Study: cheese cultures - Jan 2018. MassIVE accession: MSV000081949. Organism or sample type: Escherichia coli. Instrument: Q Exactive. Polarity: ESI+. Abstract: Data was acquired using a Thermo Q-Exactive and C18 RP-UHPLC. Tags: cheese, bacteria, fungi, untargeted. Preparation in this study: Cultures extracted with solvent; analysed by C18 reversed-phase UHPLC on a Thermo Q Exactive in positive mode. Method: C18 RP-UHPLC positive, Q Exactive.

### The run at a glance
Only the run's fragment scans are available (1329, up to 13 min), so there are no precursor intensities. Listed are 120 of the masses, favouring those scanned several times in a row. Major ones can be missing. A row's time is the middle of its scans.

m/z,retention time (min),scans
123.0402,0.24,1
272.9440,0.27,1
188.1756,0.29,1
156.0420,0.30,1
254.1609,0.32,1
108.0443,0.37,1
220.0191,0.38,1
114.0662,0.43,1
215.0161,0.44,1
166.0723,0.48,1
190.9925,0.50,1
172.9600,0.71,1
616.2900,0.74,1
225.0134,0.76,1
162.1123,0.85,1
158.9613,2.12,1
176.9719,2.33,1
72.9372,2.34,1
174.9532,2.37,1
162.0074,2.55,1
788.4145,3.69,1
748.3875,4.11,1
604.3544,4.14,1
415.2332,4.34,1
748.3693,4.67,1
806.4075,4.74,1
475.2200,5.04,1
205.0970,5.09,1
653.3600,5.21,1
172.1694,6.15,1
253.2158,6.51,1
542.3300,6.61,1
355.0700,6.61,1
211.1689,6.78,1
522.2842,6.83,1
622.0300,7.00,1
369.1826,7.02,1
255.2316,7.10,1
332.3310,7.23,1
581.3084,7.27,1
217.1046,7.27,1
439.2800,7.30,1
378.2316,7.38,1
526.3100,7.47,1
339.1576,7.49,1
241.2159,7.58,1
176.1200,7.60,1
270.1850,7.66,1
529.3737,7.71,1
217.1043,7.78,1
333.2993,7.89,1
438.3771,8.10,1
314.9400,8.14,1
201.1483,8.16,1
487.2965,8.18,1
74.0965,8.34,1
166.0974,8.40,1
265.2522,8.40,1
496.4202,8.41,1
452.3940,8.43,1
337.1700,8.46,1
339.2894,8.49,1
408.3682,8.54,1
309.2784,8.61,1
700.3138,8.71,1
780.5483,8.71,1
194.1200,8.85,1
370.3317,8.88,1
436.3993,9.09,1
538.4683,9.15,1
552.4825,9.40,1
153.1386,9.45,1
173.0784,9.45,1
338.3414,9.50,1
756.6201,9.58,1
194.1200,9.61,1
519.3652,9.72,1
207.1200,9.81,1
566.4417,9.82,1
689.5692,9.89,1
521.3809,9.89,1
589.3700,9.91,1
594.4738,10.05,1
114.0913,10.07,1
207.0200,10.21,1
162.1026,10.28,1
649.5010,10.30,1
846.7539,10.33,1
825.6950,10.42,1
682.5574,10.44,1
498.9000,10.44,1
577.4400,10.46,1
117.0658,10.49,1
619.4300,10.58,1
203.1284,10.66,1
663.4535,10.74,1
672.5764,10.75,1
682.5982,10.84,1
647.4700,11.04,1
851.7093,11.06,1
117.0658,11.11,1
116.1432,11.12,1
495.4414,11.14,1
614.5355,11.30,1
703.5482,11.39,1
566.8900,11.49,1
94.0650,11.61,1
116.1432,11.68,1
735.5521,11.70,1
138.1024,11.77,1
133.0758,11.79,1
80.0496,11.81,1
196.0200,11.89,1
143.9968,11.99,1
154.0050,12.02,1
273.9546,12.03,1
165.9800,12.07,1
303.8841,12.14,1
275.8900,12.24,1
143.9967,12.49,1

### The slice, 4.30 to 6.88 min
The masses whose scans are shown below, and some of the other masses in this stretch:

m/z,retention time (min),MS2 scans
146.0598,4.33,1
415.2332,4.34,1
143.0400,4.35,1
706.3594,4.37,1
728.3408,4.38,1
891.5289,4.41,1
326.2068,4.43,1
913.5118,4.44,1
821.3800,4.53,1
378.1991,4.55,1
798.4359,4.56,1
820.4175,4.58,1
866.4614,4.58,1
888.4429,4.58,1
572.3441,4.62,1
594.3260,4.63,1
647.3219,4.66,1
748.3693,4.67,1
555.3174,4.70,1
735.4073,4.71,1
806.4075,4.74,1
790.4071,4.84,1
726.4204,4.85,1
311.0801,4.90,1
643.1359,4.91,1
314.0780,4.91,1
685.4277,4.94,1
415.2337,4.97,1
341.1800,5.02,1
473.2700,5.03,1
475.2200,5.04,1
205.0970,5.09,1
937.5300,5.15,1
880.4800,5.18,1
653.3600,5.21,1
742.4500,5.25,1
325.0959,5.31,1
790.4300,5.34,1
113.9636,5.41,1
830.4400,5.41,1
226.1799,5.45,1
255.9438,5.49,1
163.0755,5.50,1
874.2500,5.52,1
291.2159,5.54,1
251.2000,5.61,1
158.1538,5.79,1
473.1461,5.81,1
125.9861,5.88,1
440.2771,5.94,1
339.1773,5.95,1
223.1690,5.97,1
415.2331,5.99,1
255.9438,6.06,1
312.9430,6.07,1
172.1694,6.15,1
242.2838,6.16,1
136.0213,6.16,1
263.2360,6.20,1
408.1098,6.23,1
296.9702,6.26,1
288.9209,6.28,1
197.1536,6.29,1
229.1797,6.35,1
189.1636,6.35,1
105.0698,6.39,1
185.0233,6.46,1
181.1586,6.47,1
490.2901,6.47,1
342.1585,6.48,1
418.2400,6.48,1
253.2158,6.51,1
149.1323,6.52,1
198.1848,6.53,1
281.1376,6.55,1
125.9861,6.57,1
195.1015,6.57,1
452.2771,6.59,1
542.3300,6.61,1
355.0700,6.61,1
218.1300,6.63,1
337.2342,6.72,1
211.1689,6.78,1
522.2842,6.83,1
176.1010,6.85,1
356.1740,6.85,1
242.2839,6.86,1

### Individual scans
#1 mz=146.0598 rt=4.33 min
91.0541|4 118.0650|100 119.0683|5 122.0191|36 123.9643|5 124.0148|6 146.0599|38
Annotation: The ion is C9H8NO+. (p = 1.00) Likely class: Indoles and derivatives.

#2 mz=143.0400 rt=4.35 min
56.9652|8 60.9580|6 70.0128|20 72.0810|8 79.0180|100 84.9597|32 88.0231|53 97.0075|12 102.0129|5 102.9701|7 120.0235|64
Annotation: No confident match or formula.

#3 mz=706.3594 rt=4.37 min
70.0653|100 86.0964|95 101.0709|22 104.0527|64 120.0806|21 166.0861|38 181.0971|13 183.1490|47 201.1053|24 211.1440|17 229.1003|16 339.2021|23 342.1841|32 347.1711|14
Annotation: Assigned product ions: 104.0527 C4H10NS+, 86.0964 C5H12N+, 70.0653 C4H8N+. Likely CCC(C)C(NC(=O)C1CCCN1C(=O)C(N)CCSC)C(=O)NC(CCC(N)=O)C(=O)NC(C)C(=O)NC(Cc1ccccc1)C(=O)O or a close isomer (C33H51N7O8S, [M+H]+). (p = 0.73) Likely class: Polypeptides.

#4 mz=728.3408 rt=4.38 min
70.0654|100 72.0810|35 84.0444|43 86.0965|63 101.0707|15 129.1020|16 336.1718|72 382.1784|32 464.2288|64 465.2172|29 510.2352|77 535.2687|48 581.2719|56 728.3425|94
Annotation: Appears at about the same time as scan 3, and the two masses fit one molecule, C33H51N7O8S, as [M+H]+ there and [M+Na]+ here. Tentatively CCC(C)C(NC(=O)C1CCCN1C(=O)C(N)CCSC)C(=O)NC(CCC(N)=O)C(=O)NC(C)C(=O)NC(Cc1ccccc1)C(=O)O or a related isomer (C33H51N7O8S, [M+Na]+). (p = 0.68) Likely class: Polypeptides. This ion alone may not settle the call.

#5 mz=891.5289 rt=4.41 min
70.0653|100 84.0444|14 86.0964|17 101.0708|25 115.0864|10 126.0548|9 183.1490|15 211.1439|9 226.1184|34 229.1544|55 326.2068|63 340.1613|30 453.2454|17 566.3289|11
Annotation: Fragment formulas: 326.2068 C16H28N3O4+, 70.0653 C4H8N+. Tentatively CCC(C)C(NC(=O)C(CC(N)=O)NC(=O)C(CCC(N)=O)NC(=O)C1CCCN1C(=O)C(N)CC(C)C)C(=O)N1CCCC1C(=O)N1CCCC1C(=O)NC(CC(C)C)C(=O)O or a related isomer (C42H70N10O11, [M+H]+). (p = 0.52).
Structure candidates for C42H70N10O11 [M+H]+, most likely first: CCC(C)C(NC(=O)C(CC(N)=O)NC(=O)C(CCC(N)=O)NC(=O)C1CCCN1C(=O)C(N)CC(C)C)C(=O)N1CCCC1C(=O)N1CCCC1C(=O)NC(CC(C)C)C(=O)O (0.35); not listed (0.65)

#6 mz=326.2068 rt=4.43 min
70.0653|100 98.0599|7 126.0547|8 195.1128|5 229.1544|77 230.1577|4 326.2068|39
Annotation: The ion is C16H28N3O4+. (p = 1.00) Likely class: Polypeptides.

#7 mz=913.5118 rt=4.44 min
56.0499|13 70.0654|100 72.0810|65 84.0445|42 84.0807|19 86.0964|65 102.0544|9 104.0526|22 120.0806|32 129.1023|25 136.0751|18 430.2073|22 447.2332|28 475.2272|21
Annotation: Comes out with scan 5, and together they fit one molecule, C42H70N10O11, as [M+H]+ there and [M+Na]+ here. Tentatively CCC(C)C(NC(=O)C(CC(N)=O)NC(=O)C(CCC(N)=O)NC(=O)C1CCCN1C(=O)C(N)CC(C)C)C(=O)N1CCCC1C(=O)N1CCCC1C(=O)NC(CC(C)C)C(=O)O or a related isomer (C42H70N10O11, [M+Na]+). This ion alone may not settle the call. (p = 0.51)

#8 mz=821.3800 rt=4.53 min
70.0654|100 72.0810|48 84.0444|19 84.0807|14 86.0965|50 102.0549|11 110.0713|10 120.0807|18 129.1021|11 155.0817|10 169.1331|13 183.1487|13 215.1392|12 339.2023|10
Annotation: Fragments with one fitting formula: 120.0807 C8H10N+, 86.0965 C5H12N+, 84.0444 C4H6NO+, 72.0810 C4H10N+, 70.0654 C4H8N+. Often a marker: 120.0807 (phenylalanine immonium), 86.0965 (leucine or isoleucine immonium), 84.0444 (glutamate or glutamine fragment); isomers are possible.

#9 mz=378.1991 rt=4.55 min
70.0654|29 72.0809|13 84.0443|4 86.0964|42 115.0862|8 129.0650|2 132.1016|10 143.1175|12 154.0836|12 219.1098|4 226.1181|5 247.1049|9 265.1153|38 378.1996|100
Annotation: Assigned ions: 265.1153 C11H18N2NaO4+, 86.0964 C5H12N+, 72.0809 C4H10N+, 70.0654 C4H8N+. Best ion formula, uncertain: C17H29N3NaO5+. (p = 0.77)

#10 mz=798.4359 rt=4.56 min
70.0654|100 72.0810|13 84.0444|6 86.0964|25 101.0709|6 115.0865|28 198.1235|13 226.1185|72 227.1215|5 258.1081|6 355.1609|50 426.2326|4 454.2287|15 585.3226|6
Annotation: Fragments with one fitting formula: 115.0865 C5H11N2O+, 86.0964 C5H12N+, 84.0444 C4H6NO+, 72.0810 C4H10N+, 70.0654 C4H8N+. Often a marker: 86.0964 (leucine or isoleucine immonium), 70.0654 (proline immonium); isomers are possible.

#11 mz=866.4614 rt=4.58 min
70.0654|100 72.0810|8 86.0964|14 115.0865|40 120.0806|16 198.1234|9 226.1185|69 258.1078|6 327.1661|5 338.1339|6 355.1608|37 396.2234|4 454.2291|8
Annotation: Fragments: 226.1185 C10H16N3O3+, 120.0806 C8H10N+, 115.0865 C5H11N2O+, 70.0654 C4H8N+. The ion is C39H64N9O13+. (p = 0.93) Likely class: Polypeptides.

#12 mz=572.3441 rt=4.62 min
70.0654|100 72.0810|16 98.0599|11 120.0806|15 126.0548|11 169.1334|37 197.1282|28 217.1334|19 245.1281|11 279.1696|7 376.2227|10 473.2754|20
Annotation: Tentatively CC(C)CC(NC(=O)C(Cc1ccccc1)NC(=O)C1CCCN1C(=O)C1CCCN1C(=O)C(N)C(C)C)C(=O)O or a related isomer (C30H45N5O6, [M+H]+). (p = 0.62) Likely class: Polypeptides.

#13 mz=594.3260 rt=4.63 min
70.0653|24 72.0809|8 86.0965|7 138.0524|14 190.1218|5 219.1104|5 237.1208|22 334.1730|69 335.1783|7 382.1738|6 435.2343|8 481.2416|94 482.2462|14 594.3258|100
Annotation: Appears at about the same time as scan 12, and the two masses fit one molecule, C30H45N5O6, as [M+H]+ there and [M+Na]+ here. The ion is then C30H45N5NaO6+.
Structure candidates for C30H45N5O6 [M+Na]+, most likely first: CCC(C)C(NC(=O)C(Cc1ccccc1)NC(=O)C1CCCN1C(=O)C1CCCN1C(=O)C(N)C(C)C)C(=O)O (in silico) (0.09); CC(C)CC(NC(=O)C(Cc1ccccc1)NC(=O)C1CCCN1C(=O)C1CCCN1C(=O)C(N)C(C)C)C(=O)O (0.08); not listed (0.83)

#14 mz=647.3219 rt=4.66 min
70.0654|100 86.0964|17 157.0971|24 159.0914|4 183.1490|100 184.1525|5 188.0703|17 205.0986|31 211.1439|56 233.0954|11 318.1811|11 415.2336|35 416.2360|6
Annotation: Ion C31H47N6O7S+, likely [M+H]+ of C31H46N6O7S; structure open. (p = 1.00)

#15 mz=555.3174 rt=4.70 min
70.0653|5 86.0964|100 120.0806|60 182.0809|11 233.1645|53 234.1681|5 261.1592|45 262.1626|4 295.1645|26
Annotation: Assigned product ions: 120.0806 C8H10N+, 86.0964 C5H12N+. Ion C30H43N4O6+, likely [M+H]+ of C30H42N4O6; structure open. (p = 0.99). Likely class: Polypeptides.
Structure candidates for C30H42N4O6 [M+H]+, most likely first: CC(C)CC(NC(=O)C(N)Cc1ccccc1)C(=O)NC(CC(C)C)C(=O)NC(Cc1ccc(O)cc1)C(=O)O (in silico) (0.07); CCC(C)C(NC(=O)C(N)Cc1ccccc1)C(=O)NC(CC(C)C)C(=O)NC(Cc1ccc(O)cc1)C(=O)O (in silico) (0.04); not listed (0.89)

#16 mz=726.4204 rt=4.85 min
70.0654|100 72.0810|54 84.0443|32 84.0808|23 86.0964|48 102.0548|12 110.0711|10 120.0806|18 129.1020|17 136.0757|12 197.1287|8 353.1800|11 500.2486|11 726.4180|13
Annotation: Fragments with one fitting formula: 86.0964 C5H12N+, 84.0808 C5H10N+, 84.0443 C4H6NO+, 72.0810 C4H10N+, 70.0654 C4H8N+. Often a marker: 86.0964 (leucine or isoleucine immonium), 84.0808 (lysine or pipecolate immonium), 84.0443 (glutamate or glutamine fragment); isomers are possible.

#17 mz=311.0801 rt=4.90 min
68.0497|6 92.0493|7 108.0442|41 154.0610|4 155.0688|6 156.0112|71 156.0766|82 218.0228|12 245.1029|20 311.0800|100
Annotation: [M+H]+ of Sulfadimethoxine (C12H14N4O4S); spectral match. COc1cc(NS(=O)(=O)c2ccc(N)cc2)nc(OC)n1 The spectrum does not separate it from Sulfadoxine (COc1ncnc(NS(=O)(=O)c2ccc(N)cc2)c1OC). Class: Benzene and substituted derivatives.

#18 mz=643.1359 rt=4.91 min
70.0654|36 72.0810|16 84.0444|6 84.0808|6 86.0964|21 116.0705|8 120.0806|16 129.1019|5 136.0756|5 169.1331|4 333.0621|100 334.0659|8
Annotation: Elutes with scan 17, and the two masses fit one molecule, C12H14N4O4S, as [M+H]+ there and [2M+Na]+ here. Likely Sulfadimethoxine, COc1cc(NS(=O)(=O)c2ccc(N)cc2)nc(OC)n1 (C12H14N4O4S, [2M+Na]+). (p = 0.73) Likely class: Benzene and substituted derivatives. This ion alone may not settle the call.

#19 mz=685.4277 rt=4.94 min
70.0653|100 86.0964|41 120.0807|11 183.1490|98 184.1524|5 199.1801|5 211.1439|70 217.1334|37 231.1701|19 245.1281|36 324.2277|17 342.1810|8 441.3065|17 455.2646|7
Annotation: Ion C36H57N6O7+, likely [M+H]+ of C36H56N6O7; structure open. (p = 0.95) Likely class: Polypeptides.

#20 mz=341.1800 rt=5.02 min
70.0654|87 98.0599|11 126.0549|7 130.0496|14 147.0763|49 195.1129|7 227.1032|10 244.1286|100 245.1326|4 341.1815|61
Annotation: Likely Pro-Pro-Gln, NC(=O)CCC(NC(=O)C1CCCN1C(=O)C1CCCN1)C(=O)O or a close isomer (C15H24N4O5, [M+H]+). (p = 0.74) Likely class: Polypeptides.

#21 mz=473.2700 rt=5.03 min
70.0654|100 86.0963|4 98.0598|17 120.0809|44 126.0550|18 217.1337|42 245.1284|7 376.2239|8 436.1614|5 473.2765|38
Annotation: Fragments with one fitting formula: 126.0550 C6H8NO2+, 120.0809 C8H10N+, 70.0654 C4H8N+. Often a marker: 120.0809 (phenylalanine immonium), 70.0654 (proline immonium); isomers are possible.

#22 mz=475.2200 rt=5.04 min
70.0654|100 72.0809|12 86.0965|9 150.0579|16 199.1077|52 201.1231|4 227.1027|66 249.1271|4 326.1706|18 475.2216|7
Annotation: Assigned product ions: 326.1706 C15H24N3O5+, 227.1027 C10H15N2O4+, 199.1077 C9H15N2O3+, 70.0654 C4H8N+. Ion C20H35N4O7S+, likely [M+H]+ of C20H34N4O7S; structure open. (p = 0.99). Likely class: Polypeptides.
Structure candidates for C20H34N4O7S [M+H]+, most likely first: CSCCC(NC(=O)C(NC(=O)C(CCC(=O)O)NC(=O)C1CCCN1)C(C)C)C(=O)O (in silico) (0.21); not listed (0.79)

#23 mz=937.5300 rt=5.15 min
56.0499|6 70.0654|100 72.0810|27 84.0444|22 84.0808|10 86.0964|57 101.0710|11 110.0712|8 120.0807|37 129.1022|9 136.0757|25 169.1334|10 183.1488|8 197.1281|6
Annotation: Fragments with one fitting formula: 136.0757 C8H10NO+, 120.0807 C8H10N+, 86.0964 C5H12N+, 72.0810 C4H10N+, 70.0654 C4H8N+. Often a marker: 136.0757 (tyrosine immonium), 120.0807 (phenylalanine immonium), 86.0964 (leucine or isoleucine immonium); isomers are possible.

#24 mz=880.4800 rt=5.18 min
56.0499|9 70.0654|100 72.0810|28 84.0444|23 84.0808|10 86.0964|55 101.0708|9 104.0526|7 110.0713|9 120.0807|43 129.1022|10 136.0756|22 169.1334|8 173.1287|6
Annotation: Fragments with one fitting formula: 120.0807 C8H10N+, 86.0964 C5H12N+, 84.0444 C4H6NO+, 72.0810 C4H10N+, 70.0654 C4H8N+. Often a marker: 120.0807 (phenylalanine immonium), 86.0964 (leucine or isoleucine immonium), 84.0444 (glutamate or glutamine fragment); isomers are possible.

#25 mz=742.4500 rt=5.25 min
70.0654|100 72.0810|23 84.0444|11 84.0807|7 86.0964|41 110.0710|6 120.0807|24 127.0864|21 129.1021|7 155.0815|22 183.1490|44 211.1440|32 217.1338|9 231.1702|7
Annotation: Fragments with one fitting formula: 155.0815 C7H11N2O2+, 120.0807 C8H10N+, 86.0964 C5H12N+, 72.0810 C4H10N+, 70.0654 C4H8N+. Often a marker: 120.0807 (phenylalanine immonium), 86.0964 (leucine or isoleucine immonium), 70.0654 (proline immonium); isomers are possible.

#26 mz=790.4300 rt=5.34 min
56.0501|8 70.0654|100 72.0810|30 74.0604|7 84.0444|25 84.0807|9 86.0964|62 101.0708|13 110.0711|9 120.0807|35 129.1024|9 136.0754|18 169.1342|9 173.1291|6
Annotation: Fragments with one fitting formula: 120.0807 C8H10N+, 86.0964 C5H12N+, 84.0444 C4H6NO+, 72.0810 C4H10N+, 70.0654 C4H8N+. Often a marker: 120.0807 (phenylalanine immonium), 86.0964 (leucine or isoleucine immonium), 84.0444 (glutamate or glutamine fragment); isomers are possible.

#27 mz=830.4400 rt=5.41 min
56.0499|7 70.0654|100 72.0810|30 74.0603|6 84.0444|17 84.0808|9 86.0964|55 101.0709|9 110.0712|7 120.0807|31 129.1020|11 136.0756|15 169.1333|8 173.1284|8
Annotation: Assigned product ions: 120.0807 C8H10N+, 86.0964 C5H12N+, 72.0810 C4H10N+, 70.0654 C4H8N+. Best ion formula, uncertain: C39H60N9O11+. (p = 0.55)

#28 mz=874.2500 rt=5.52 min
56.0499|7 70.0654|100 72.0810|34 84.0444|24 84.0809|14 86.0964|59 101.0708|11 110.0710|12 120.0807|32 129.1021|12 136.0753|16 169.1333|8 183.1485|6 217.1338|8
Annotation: Fragments with one fitting formula: 120.0807 C8H10N+, 86.0964 C5H12N+, 84.0444 C4H6NO+, 72.0810 C4H10N+, 70.0654 C4H8N+. Often a marker: 120.0807 (phenylalanine immonium), 86.0964 (leucine or isoleucine immonium), 84.0444 (glutamate or glutamine fragment); isomers are possible.

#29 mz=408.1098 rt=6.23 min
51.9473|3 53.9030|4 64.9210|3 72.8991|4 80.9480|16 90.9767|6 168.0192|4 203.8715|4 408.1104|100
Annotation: The ion is C18H19N5NaO3S+. This ion alone may not settle the call.

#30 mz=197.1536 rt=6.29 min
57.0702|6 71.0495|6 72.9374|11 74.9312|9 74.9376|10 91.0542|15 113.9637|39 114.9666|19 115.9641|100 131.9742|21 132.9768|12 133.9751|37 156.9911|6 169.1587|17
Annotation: Precursor loses CO to 169.1587. Fragment formulas: 169.1587 C11H21O+, 91.0542 C7H7+. Best ion formula, uncertain: C12H21O2+. Much of the strong signal is not assigned to this ion.

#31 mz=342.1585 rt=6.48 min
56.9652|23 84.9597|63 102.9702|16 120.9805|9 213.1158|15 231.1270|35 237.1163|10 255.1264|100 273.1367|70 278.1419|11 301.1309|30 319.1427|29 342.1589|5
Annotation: Reads as calcium adduct ion (CaC15H28NO5+). (p = 0.55)

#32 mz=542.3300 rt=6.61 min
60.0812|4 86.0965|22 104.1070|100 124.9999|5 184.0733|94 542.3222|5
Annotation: Fragments with one fitting formula: 104.1070 C5H14NO+, 86.0965 C5H12N+. Often a marker: 104.1070 (choline); isomers are possible. Candidate ion formulas, none certain: C26H49NNaO9+ 0.23; C32H48NO4S+ 0.13.

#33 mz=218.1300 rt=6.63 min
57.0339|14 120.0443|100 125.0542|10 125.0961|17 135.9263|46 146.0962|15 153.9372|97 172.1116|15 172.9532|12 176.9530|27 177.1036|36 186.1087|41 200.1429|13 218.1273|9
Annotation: Fragments with one fitting formula: 172.1116 C12H14N+, 146.0962 C10H12N+, 125.0961 C8H13O+, 57.0339 C3H5O+.

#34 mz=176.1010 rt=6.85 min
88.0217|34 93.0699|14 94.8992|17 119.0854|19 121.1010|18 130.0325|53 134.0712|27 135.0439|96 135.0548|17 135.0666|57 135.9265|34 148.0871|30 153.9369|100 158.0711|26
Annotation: No annotation.

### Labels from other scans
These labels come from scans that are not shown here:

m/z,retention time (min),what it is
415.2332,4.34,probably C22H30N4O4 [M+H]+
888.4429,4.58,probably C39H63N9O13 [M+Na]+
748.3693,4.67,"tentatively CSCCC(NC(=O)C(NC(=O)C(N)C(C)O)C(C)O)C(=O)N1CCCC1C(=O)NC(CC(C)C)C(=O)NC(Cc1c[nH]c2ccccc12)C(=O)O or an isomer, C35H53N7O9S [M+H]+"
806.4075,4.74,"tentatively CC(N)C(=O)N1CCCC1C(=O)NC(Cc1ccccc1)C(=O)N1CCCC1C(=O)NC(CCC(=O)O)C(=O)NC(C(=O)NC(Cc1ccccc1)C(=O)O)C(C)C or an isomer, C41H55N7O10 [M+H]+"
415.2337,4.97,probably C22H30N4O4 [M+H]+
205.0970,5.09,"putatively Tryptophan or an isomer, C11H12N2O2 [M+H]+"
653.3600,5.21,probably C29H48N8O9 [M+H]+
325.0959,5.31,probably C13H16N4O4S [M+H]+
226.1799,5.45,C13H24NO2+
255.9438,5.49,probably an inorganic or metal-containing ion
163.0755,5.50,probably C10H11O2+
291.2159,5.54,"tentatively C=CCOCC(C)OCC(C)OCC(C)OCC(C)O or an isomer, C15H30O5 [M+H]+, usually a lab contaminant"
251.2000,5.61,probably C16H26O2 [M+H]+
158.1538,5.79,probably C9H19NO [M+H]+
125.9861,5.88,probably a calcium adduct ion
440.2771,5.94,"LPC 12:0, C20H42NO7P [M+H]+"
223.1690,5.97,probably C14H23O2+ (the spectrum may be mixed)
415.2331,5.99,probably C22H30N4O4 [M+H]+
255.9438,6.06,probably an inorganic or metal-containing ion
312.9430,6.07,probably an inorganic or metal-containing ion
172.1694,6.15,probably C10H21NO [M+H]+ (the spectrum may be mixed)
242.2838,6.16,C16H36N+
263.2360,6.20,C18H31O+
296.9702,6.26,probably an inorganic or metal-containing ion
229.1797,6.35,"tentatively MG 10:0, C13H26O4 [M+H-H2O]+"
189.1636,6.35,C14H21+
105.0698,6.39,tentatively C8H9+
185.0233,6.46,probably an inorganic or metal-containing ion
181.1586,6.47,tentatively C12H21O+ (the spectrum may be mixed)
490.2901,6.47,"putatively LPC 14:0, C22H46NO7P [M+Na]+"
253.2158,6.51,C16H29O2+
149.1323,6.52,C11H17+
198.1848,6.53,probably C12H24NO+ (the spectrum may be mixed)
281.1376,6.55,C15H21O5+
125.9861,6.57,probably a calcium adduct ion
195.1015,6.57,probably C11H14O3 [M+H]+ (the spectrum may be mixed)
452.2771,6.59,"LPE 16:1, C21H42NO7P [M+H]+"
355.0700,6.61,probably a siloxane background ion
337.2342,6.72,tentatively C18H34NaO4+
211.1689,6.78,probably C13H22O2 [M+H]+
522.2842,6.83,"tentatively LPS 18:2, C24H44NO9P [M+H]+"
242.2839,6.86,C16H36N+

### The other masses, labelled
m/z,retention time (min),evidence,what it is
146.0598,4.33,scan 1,C9H8NO+
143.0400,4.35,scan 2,no label
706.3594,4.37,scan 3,"likely CCC(C)C(NC(=O)C1CCCN1C(=O)C(N)CCSC)C(=O)NC(CCC(N)=O)C(=O)NC(C)C(=O)NC(Cc1ccccc1)C(=O)O or an isomer, C33H51N7O8S [M+H]+"
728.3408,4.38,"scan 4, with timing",probably [M+Na]+ of the molecule that gives 706.3594 (C33H51N7O8S)
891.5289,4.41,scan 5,"tentatively CCC(C)C(NC(=O)C(CC(N)=O)NC(=O)C(CCC(N)=O)NC(=O)C1CCCN1C(=O)C(N)CC(C)C)C(=O)N1CCCC1C(=O)N1CCCC1C(=O)NC(CC(C)C)C(=O)O or an isomer, C42H70N10O11 [M+H]+"
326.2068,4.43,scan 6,C16H28N3O4+
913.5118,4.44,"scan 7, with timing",probably [M+Na]+ of the molecule that gives 891.5289 (C42H70N10O11)
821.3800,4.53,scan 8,no label
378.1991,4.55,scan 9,tentatively C17H29N3NaO5+
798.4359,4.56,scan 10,no label
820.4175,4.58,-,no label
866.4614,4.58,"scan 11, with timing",probably [M+H]+ of the molecule that gives 888.4429 (C39H63N9O13)
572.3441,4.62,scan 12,"tentatively CC(C)CC(NC(=O)C(Cc1ccccc1)NC(=O)C1CCCN1C(=O)C1CCCN1C(=O)C(N)C(C)C)C(=O)O or an isomer, C30H45N5O6 [M+H]+"
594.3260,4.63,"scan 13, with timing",probably [M+Na]+ of the molecule that gives 572.3441 (C30H45N5O6)
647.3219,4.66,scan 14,probably C31H46N6O7S [M+H]+
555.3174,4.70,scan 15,probably C30H42N4O6 [M+H]+
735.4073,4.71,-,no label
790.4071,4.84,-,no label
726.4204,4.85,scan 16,no label
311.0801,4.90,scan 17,"putatively Sulfadimethoxine or an isomer, C12H14N4O4S [M+H]+, often an added standard"
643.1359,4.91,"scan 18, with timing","probably [2M+Na]+ of the molecule that gives 311.0801 (putatively Sulfadimethoxine or an isomer), often an added standard"
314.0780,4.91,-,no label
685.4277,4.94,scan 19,probably C36H56N6O7 [M+H]+
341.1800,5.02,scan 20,"likely Pro-Pro-Gln or an isomer, C15H24N4O5 [M+H]+"
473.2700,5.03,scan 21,no label
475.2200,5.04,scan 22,probably C20H34N4O7S [M+H]+
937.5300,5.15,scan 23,no label
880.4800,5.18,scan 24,no label
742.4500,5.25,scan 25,no label
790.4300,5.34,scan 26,no label
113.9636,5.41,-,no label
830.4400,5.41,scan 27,tentatively C39H60N9O11+
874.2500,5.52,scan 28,no label
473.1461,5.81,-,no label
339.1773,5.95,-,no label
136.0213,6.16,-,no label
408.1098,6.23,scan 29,probably C18H19N5NaO3S+
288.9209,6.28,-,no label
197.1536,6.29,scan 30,tentatively C12H21O2+ (the spectrum may be mixed)
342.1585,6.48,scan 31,probably a calcium adduct ion
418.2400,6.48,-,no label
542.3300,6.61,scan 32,no label
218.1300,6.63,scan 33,no label
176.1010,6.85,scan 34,no label
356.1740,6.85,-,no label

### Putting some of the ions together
- At 4.37 min, 2 masses probably come from one molecule, likely CCC(C)C(NC(=O)C1CCCN1C(=O)C(N)CCSC)C(=O)NC(CCC(N)=O)C(=O)NC(C)C(=O)NC(Cc1ccccc1)C(=O)O or an isomer (C33H51N7O8S): 706.3594 [M+H]+ and 728.3408 [M+Na]+.
- At 4.41 min, 2 masses probably come from one molecule, tentatively CCC(C)C(NC(=O)C(CC(N)=O)NC(=O)C(CCC(N)=O)NC(=O)C1CCCN1C(=O)C(N)CC(C)C)C(=O)N1CCCC1C(=O)N1CCCC1C(=O)NC(CC(C)C)C(=O)O or an isomer (C42H70N10O11): 891.5289 [M+H]+ and 913.5118 [M+Na]+.
- At 4.58 min, 2 masses probably come from one molecule, C39H63N9O13: 888.4429 [M+Na]+ and 866.4614 [M+H]+.
- At 4.62 min, 2 masses probably come from one molecule, tentatively CC(C)CC(NC(=O)C(Cc1ccccc1)NC(=O)C1CCCN1C(=O)C1CCCN1C(=O)C(N)C(C)C)C(=O)O or an isomer (C30H45N5O6): 572.3441 [M+H]+ and 594.3260 [M+Na]+.
- At 4.90 min, 2 masses probably come from one molecule, putatively Sulfadimethoxine or an isomer (C12H14N4O4S), often an added standard: 311.0801 [M+H]+ and 643.1359 [2M+Na]+.